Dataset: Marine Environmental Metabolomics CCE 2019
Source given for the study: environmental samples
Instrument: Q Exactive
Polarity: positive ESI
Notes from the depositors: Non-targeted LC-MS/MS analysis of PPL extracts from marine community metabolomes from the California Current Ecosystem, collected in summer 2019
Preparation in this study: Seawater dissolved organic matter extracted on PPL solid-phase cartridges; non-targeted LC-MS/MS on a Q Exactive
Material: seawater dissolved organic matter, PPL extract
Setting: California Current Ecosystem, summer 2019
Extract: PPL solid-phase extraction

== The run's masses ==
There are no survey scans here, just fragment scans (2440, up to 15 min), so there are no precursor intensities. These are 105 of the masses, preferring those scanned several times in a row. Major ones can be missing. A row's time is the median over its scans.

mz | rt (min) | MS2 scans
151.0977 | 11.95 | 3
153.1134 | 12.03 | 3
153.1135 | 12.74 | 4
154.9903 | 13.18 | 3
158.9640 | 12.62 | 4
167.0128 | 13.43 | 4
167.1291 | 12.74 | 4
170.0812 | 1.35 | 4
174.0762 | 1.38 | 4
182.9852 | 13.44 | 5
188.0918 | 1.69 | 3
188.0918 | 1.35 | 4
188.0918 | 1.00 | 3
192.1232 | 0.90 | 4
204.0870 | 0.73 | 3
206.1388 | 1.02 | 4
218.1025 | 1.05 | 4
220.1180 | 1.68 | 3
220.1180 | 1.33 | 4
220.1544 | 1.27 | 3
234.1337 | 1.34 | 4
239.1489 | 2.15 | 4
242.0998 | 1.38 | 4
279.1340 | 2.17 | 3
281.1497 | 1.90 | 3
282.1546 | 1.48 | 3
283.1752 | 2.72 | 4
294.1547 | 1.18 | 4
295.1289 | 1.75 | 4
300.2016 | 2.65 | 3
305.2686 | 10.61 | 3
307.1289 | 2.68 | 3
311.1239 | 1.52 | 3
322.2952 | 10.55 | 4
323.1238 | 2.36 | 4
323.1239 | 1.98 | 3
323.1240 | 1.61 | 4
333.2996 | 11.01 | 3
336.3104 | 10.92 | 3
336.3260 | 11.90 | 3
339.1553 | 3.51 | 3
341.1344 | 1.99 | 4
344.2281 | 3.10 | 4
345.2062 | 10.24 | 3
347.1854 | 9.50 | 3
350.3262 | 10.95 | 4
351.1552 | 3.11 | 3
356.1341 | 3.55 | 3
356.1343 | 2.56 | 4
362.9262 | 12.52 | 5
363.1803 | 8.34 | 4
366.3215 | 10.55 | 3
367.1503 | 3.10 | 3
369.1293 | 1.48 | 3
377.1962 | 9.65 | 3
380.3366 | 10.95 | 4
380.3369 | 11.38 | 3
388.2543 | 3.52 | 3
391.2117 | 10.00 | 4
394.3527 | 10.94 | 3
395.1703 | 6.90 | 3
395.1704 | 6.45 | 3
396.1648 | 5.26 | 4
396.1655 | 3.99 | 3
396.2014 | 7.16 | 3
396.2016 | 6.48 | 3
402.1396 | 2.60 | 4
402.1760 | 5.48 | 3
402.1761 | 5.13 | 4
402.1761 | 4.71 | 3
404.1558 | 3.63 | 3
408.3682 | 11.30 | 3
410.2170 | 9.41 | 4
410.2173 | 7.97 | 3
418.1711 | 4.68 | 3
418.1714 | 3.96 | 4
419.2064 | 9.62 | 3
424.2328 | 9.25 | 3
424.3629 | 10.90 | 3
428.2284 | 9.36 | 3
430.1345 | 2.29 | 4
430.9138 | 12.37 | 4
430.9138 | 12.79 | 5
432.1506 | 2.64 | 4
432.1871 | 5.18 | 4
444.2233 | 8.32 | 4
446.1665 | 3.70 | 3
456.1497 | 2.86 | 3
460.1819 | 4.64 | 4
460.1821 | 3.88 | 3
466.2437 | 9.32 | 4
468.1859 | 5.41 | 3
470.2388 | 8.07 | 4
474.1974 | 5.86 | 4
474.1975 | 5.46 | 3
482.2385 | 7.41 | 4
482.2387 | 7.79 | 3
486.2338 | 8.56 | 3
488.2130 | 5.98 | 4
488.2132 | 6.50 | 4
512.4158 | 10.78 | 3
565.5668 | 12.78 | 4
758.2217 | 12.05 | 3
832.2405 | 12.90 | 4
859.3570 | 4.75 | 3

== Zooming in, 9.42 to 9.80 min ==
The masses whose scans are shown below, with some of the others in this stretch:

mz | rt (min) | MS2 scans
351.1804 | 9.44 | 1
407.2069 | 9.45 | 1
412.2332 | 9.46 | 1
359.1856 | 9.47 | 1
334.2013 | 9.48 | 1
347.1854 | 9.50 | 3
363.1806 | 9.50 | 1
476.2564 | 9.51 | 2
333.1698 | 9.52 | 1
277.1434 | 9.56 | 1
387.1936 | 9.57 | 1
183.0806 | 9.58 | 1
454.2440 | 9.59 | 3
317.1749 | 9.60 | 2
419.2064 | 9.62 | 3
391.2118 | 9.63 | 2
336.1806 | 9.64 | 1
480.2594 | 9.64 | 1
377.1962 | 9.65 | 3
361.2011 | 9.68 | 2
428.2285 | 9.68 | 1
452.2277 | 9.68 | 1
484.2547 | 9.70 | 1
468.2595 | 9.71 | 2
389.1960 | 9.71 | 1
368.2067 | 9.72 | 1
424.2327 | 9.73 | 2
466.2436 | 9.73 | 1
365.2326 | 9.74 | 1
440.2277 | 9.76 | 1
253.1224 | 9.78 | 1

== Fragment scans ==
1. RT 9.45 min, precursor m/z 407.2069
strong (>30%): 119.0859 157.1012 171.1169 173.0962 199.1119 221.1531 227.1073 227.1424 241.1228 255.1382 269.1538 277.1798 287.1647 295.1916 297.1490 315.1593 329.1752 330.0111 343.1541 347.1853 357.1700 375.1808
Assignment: Best ion formula, uncertain: C22H31O7+.
Assigned peaks: m/z 119.0859 C9H11+ | m/z 157.1012 C12H13+ | m/z 171.1169 C13H15+ | m/z 173.0962 C12H13O+ | m/z 199.1119 C14H15O+ | m/z 227.1073 C15H15O2+ | m/z 241.1228 C16H17O2+ | m/z 255.1382 C17H19O2+ | m/z 269.1538 C18H21O2+ | m/z 277.1798 C17H25O3+ | m/z 287.1647 C18H23O3+ | m/z 295.1916 C17H27O4+ | m/z 297.1490 C19H21O3+ | m/z 315.1593 C19H23O4+ | m/z 329.1752 C20H25O4+ | m/z 343.1541 C20H23O5+ | m/z 347.1853 C20H27O5+ | m/z 357.1700 C21H25O5+ | m/z 375.1808 C21H27O6+

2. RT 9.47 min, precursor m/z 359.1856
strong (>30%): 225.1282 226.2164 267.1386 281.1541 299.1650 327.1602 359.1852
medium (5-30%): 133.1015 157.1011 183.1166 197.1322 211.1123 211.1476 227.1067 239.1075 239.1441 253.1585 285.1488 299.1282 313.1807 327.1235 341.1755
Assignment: Ion formula C21H27O5+; adduct and structure open.
Assigned peaks: m/z 133.1015 C10H13+ | m/z 157.1011 C12H13+ | m/z 183.1166 C14H15+ | m/z 211.1123 C15H15O+ | m/z 225.1282 C16H17O+ | m/z 227.1067 C15H15O2+ | m/z 239.1075 C16H15O2+ | m/z 239.1441 C17H19O+ | m/z 267.1386 C18H19O2+ | m/z 281.1541 C19H21O2+ | m/z 285.1488 C18H21O3+ | m/z 299.1282 C18H19O4+ | m/z 299.1650 C19H23O3+ | m/z 313.1807 C20H25O3+ | m/z 327.1602 C20H23O4+ | m/z 341.1755 C21H25O4+ | m/z 359.1852 precursor

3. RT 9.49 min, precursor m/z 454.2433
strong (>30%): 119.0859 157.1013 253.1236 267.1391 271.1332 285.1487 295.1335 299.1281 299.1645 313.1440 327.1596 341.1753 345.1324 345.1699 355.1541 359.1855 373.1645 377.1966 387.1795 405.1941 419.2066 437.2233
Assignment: C23H36NO8+; most likely C23H32O8 as [M+NH4]+. No structure assigned.
Assigned peaks: m/z 119.0859 C9H11+ | m/z 157.1013 C12H13+ | m/z 327.1596 C20H23O4+ | m/z 341.1753 C21H25O4+ | m/z 345.1699 C20H25O5+ | m/z 355.1541 C21H23O5+ | m/z 359.1855 C21H27O5+ | m/z 373.1645 C21H25O6+ | m/z 377.1966 C21H29O6+ | m/z 419.2066 C23H31O7+

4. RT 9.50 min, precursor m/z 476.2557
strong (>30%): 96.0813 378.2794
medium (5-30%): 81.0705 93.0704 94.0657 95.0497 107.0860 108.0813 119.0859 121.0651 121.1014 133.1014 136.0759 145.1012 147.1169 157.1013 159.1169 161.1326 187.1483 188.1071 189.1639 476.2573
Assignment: Neutral losses: H3PO4 to 378.2794. Small ions: 161.1326 C12H17+, 159.1169 C12H15+, 157.1013 C12H13+, 147.1169 C11H15+, 145.1012 C11H13+, 133.1014 C10H13+, 121.1014 C9H13+, 121.0651 C8H9O+, 119.0859 C9H11+, 108.0813 C7H10N+, 107.0860 C8H11+, 96.0813 C6H10N+, 95.0497 C6H7O+, 94.0657 C6H8N+, 93.0704 C7H9+, 81.0705 C6H9+. Ranked ion formulas (unconfirmed): C26H39NO5P+ 0.30. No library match.

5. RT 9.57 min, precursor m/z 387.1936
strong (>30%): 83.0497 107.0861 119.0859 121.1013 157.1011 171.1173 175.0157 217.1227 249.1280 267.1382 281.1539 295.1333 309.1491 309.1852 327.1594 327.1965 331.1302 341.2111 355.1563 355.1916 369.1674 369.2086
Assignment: Best ion formula, uncertain: C21H32KO4+. This scan alone may not settle the call.

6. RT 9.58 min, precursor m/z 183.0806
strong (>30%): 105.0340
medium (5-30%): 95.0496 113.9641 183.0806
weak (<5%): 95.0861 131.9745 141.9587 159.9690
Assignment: Ion formula C13H11O+; adduct and structure open.
Assigned peaks: m/z 95.0496 C6H7O+ | m/z 105.0340 C7H5O+ | m/z 183.0806 precursor

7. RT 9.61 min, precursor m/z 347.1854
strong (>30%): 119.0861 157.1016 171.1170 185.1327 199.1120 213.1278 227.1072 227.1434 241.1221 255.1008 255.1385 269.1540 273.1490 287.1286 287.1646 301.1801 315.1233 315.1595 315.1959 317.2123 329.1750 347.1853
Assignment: Ion formula C20H27O5+; adduct and structure open.
Assigned peaks: m/z 119.0861 C9H11+ | m/z 157.1016 C12H13+ | m/z 171.1170 C13H15+ | m/z 185.1327 C14H17+ | m/z 199.1120 C14H15O+ | m/z 213.1278 C15H17O+ | m/z 227.1072 C15H15O2+ | m/z 227.1434 C16H19O+ | m/z 255.1385 C17H19O2+ | m/z 269.1540 C18H21O2+ | m/z 273.1490 C17H21O3+ | m/z 287.1286 C17H19O4+ | m/z 287.1646 C18H23O3+ | m/z 301.1801 C19H25O3+ | m/z 315.1595 C19H23O4+ | m/z 329.1750 C20H25O4+ | m/z 347.1853 precursor

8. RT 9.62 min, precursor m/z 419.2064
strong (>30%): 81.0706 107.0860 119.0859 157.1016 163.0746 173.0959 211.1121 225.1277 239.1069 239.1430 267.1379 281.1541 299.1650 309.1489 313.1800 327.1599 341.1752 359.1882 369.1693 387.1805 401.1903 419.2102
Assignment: Ion formula C23H31O7+; adduct and structure open.
Assigned peaks: m/z 81.0706 C6H9+ | m/z 107.0860 C8H11+ | m/z 119.0859 C9H11+ | m/z 157.1016 C12H13+ | m/z 173.0959 C12H13O+ | m/z 211.1121 C15H15O+ | m/z 225.1277 C16H17O+ | m/z 239.1069 C16H15O2+ | m/z 239.1430 C17H19O+ | m/z 281.1541 C19H21O2+ | m/z 299.1650 C19H23O3+ | m/z 309.1489 C20H21O3+ | m/z 313.1800 C20H25O3+ | m/z 327.1599 C20H23O4+ | m/z 341.1752 C21H25O4+ | m/z 387.1805 C22H27O6+ | m/z 419.2102 precursor

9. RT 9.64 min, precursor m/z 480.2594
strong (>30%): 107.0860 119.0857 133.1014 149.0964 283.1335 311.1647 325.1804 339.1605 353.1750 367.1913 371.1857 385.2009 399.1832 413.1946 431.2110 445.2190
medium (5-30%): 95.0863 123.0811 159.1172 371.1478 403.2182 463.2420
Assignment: C25H38NO8+; most likely C25H34O8 as [M+NH4]+. No structure assigned.
Assigned peaks: m/z 95.0863 C7H11+ | m/z 107.0860 C8H11+ | m/z 119.0857 C9H11+ | m/z 123.0811 C8H11O+ | m/z 133.1014 C10H13+ | m/z 149.0964 C10H13O+ | m/z 159.1172 C12H15+ | m/z 353.1750 C22H25O4+ | m/z 367.1913 C23H27O4+ | m/z 371.1857 C22H27O5+ | m/z 385.2009 C23H29O5+ | m/z 399.1832 C23H27O6+

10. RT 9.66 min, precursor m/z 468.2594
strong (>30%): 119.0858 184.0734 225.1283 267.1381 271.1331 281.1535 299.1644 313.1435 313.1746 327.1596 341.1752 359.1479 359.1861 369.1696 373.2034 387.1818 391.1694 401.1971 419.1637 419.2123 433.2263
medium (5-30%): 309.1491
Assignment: Small ions: 119.0858 C9H11+. Formula: undetermined. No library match.

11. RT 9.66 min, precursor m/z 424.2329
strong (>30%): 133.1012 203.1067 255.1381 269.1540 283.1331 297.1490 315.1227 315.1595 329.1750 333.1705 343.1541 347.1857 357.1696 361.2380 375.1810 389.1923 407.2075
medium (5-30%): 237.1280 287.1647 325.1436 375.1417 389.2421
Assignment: C22H34NO7+; most likely C22H30O7 as [M+NH4]+. No structure assigned.
Assigned peaks: m/z 133.1012 C10H13+ | m/z 203.1067 C13H15O2+ | m/z 287.1647 C18H23O3+ | m/z 297.1490 C19H21O3+ | m/z 315.1595 C19H23O4+ | m/z 325.1436 C20H21O4+ | m/z 329.1750 C20H25O4+ | m/z 333.1705 C19H25O5+ | m/z 343.1541 C20H23O5+ | m/z 347.1857 C20H27O5+ | m/z 357.1696 C21H25O5+ | m/z 375.1810 C21H27O6+ | m/z 407.2075 C22H31O7+

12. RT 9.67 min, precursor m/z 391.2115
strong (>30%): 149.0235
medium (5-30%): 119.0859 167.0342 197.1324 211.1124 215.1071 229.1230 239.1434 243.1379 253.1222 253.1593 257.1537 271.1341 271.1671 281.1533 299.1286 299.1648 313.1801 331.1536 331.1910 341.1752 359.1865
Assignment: C22H31O6+; most likely C22H30O6 as [M+H]+. No structure assigned.
Assigned peaks: m/z 119.0859 C9H11+ | m/z 149.0235 C8H5O3+ | m/z 167.0342 C8H7O4+ | m/z 197.1324 C15H17+ | m/z 211.1124 C15H15O+ | m/z 215.1071 C14H15O2+ | m/z 229.1230 C15H17O2+ | m/z 239.1434 C17H19O+ | m/z 253.1593 C18H21O+ | m/z 257.1537 C17H21O2+ | m/z 271.1341 C17H19O3+ | m/z 299.1648 C19H23O3+ | m/z 313.1801 C20H25O3+ | m/z 331.1910 C20H27O4+ | m/z 341.1752 C21H25O4+ | m/z 359.1865 C21H27O5+

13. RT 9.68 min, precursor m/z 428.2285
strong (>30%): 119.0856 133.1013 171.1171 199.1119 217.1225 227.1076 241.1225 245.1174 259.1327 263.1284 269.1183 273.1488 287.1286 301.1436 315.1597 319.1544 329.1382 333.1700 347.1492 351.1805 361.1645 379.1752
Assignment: C21H34NO8+; most likely C21H30O8 as [M+NH4]+. No structure assigned.
Assigned peaks: m/z 119.0856 C9H11+ | m/z 133.1013 C10H13+ | m/z 171.1171 C13H15+ | m/z 199.1119 C14H15O+ | m/z 217.1225 C14H17O2+ | m/z 227.1076 C15H15O2+ | m/z 263.1284 C15H19O4+ | m/z 301.1436 C18H21O4+ | m/z 315.1597 C19H23O4+ | m/z 319.1544 C18H23O5+ | m/z 333.1700 C19H25O5+ | m/z 347.1492 C19H23O6+ | m/z 351.1805 C19H27O6+ | m/z 361.1645 C20H25O6+ | m/z 379.1752 C20H27O7+

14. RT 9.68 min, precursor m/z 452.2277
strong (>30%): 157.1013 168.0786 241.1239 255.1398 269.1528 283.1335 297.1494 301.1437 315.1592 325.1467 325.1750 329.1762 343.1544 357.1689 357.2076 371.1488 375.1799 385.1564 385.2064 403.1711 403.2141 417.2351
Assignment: Ion formula C23H34NO8+; adduct and structure open.
Assigned peaks: m/z 157.1013 C12H13+ | m/z 168.0786 C9H12O3+• | m/z 241.1239 C16H17O2+ | m/z 255.1398 C17H19O2+ | m/z 301.1437 C18H21O4+ | m/z 315.1592 C19H23O4+ | m/z 329.1762 C20H25O4+ | m/z 343.1544 C20H23O5+ | m/z 357.2076 C22H29O4+

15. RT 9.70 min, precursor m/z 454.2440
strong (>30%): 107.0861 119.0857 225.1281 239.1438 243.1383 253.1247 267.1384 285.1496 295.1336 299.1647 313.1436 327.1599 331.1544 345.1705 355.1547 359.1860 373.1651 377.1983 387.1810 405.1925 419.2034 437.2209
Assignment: C23H36NO8+; most likely C23H32O8 as [M+NH4]+. No structure assigned.
Assigned peaks: m/z 107.0861 C8H11+ | m/z 119.0857 C9H11+ | m/z 225.1281 C16H17O+ | m/z 239.1438 C17H19O+ | m/z 243.1383 C16H19O2+ | m/z 327.1599 C20H23O4+ | m/z 345.1705 C20H25O5+ | m/z 355.1547 C21H23O5+ | m/z 359.1860 C21H27O5+ | m/z 373.1651 C21H25O6+ | m/z 377.1983 C21H29O6+ | m/z 387.1810 C22H27O6+ | m/z 405.1925 C22H29O7+

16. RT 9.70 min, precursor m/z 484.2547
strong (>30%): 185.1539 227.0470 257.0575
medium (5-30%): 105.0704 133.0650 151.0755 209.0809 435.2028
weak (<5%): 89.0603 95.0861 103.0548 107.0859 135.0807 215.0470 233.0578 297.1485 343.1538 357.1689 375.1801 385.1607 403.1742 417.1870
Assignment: Ion formula C24H38NO9+; adduct and structure open. This scan alone may not settle the call.

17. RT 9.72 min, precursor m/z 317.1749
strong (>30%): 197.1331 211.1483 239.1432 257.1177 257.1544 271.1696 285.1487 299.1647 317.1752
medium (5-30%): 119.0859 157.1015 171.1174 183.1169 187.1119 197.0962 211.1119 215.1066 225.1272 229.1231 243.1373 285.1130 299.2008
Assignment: Ion formula C19H25O4+; adduct and structure open.
Assigned peaks: m/z 119.0859 C9H11+ | m/z 157.1015 C12H13+ | m/z 171.1174 C13H15+ | m/z 183.1169 C14H15+ | m/z 187.1119 C13H15O+ | m/z 197.0962 C14H13O+ | m/z 197.1331 C15H17+ | m/z 211.1119 C15H15O+ | m/z 211.1483 C16H19+ | m/z 215.1066 C14H15O2+ | m/z 229.1231 C15H17O2+ | m/z 239.1432 C17H19O+ | m/z 257.1177 C16H17O3+ | m/z 257.1544 C17H21O2+ | m/z 271.1696 C18H23O2+ | m/z 285.1487 C18H21O3+ | m/z 299.1647 C19H23O3+ | m/z 317.1752 precursor

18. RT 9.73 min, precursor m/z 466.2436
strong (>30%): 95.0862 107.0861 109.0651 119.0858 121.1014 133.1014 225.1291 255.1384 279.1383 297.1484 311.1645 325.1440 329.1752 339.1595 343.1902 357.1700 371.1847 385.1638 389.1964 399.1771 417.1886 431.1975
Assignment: C24H36NO8+; most likely C24H32O8 as [M+NH4]+. No structure assigned.
Assigned peaks: m/z 95.0862 C7H11+ | m/z 107.0861 C8H11+ | m/z 109.0651 C7H9O+ | m/z 119.0858 C9H11+ | m/z 121.1014 C9H13+ | m/z 133.1014 C10H13+ | m/z 225.1291 C16H17O+ | m/z 255.1384 C17H19O2+ | m/z 329.1752 C20H25O4+ | m/z 339.1595 C21H23O4+ | m/z 357.1700 C21H25O5+ | m/z 389.1964 C22H29O6+

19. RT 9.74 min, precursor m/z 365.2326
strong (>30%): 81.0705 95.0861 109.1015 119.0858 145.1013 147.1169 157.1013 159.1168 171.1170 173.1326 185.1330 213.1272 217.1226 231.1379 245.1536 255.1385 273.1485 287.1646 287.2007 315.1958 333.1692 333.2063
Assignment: C21H33O5+; most likely C21H32O5 as [M+H]+. No structure assigned.
Assigned peaks: m/z 81.0705 C6H9+ | m/z 95.0861 C7H11+ | m/z 109.1015 C8H13+ | m/z 119.0858 C9H11+ | m/z 145.1013 C11H13+ | m/z 147.1169 C11H15+ | m/z 157.1013 C12H13+ | m/z 159.1168 C12H15+ | m/z 171.1170 C13H15+ | m/z 173.1326 C13H17+ | m/z 185.1330 C14H17+ | m/z 217.1226 C14H17O2+ | m/z 231.1379 C15H19O2+ | m/z 245.1536 C16H21O2+ | m/z 287.1646 C18H23O3+ | m/z 287.2007 C19H27O2+ | m/z 315.1958 C20H27O3+ | m/z 333.2063 C20H29O4+

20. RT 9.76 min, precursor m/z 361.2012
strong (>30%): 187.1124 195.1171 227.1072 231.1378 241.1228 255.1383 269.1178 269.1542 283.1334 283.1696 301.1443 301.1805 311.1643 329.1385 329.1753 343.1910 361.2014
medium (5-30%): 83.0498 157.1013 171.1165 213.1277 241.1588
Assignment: Ion formula C21H29O5+; adduct and structure open.
Assigned peaks: m/z 83.0498 C5H7O+ | m/z 157.1013 C12H13+ | m/z 187.1124 C13H15O+ | m/z 195.1171 C15H15+ | m/z 213.1277 C15H17O+ | m/z 227.1072 C15H15O2+ | m/z 241.1228 C16H17O2+ | m/z 241.1588 C17H21O+ | m/z 255.1383 C17H19O2+ | m/z 269.1542 C18H21O2+ | m/z 283.1334 C18H19O3+ | m/z 283.1696 C19H23O2+ | m/z 301.1443 C18H21O4+ | m/z 301.1805 C19H25O3+ | m/z 311.1643 C20H23O3+ | m/z 329.1753 C20H25O4+ | m/z 343.1910 C21H27O4+ | m/z 361.2014 precursor

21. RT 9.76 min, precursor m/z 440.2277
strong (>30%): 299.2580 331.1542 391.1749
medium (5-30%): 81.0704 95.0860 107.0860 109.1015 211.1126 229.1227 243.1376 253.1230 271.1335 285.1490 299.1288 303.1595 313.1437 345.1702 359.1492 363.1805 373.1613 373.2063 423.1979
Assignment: C22H34NO8+; most likely C22H30O8 as [M+NH4]+. No structure assigned.

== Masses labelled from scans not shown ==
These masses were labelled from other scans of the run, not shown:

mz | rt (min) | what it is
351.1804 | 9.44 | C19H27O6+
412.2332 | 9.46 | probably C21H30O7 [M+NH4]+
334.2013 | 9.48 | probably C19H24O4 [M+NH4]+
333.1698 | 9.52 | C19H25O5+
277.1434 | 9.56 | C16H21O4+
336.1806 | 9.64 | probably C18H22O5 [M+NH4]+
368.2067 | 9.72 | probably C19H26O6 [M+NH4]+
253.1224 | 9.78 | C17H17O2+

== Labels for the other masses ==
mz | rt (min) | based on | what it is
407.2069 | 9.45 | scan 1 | tentatively C22H31O7+
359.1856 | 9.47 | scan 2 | C21H27O5+
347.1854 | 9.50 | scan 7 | C20H27O5+
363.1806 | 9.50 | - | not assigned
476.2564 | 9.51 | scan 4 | not assigned
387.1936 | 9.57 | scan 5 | tentatively C21H32KO4+
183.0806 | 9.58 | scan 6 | C13H11O+
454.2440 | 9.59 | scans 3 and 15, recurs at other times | probably C23H32O8 [M+NH4]+ (perhaps background, or a peak's tail)
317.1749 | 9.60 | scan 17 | C19H25O4+
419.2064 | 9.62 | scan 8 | C23H31O7+
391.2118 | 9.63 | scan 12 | probably C22H30O6 [M+H]+
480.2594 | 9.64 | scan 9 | probably C25H34O8 [M+NH4]+
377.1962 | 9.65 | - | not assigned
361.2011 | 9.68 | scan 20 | C21H29O5+
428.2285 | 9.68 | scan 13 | probably C21H30O8 [M+NH4]+
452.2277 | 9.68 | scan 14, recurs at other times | C23H34NO8+ (perhaps background, or a peak's tail)
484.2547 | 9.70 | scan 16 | probably C24H38NO9+
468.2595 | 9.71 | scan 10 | not assigned
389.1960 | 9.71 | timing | probably [M+H-H2O]+ of the molecule that gives 424.2327 (C22H30O7)
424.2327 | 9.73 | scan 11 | probably C22H30O7 [M+NH4]+
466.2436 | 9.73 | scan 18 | probably C24H32O8 [M+NH4]+
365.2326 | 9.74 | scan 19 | probably C21H32O5 [M+H]+
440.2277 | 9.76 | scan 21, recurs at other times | probably C22H30O8 [M+NH4]+ (perhaps background, or a peak's tail)

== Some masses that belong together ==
- At 9.73 min, 2 masses probably come from one molecule, C22H30O7: 424.2327 [M+NH4]+ and 389.1960 [M+H-H2O]+.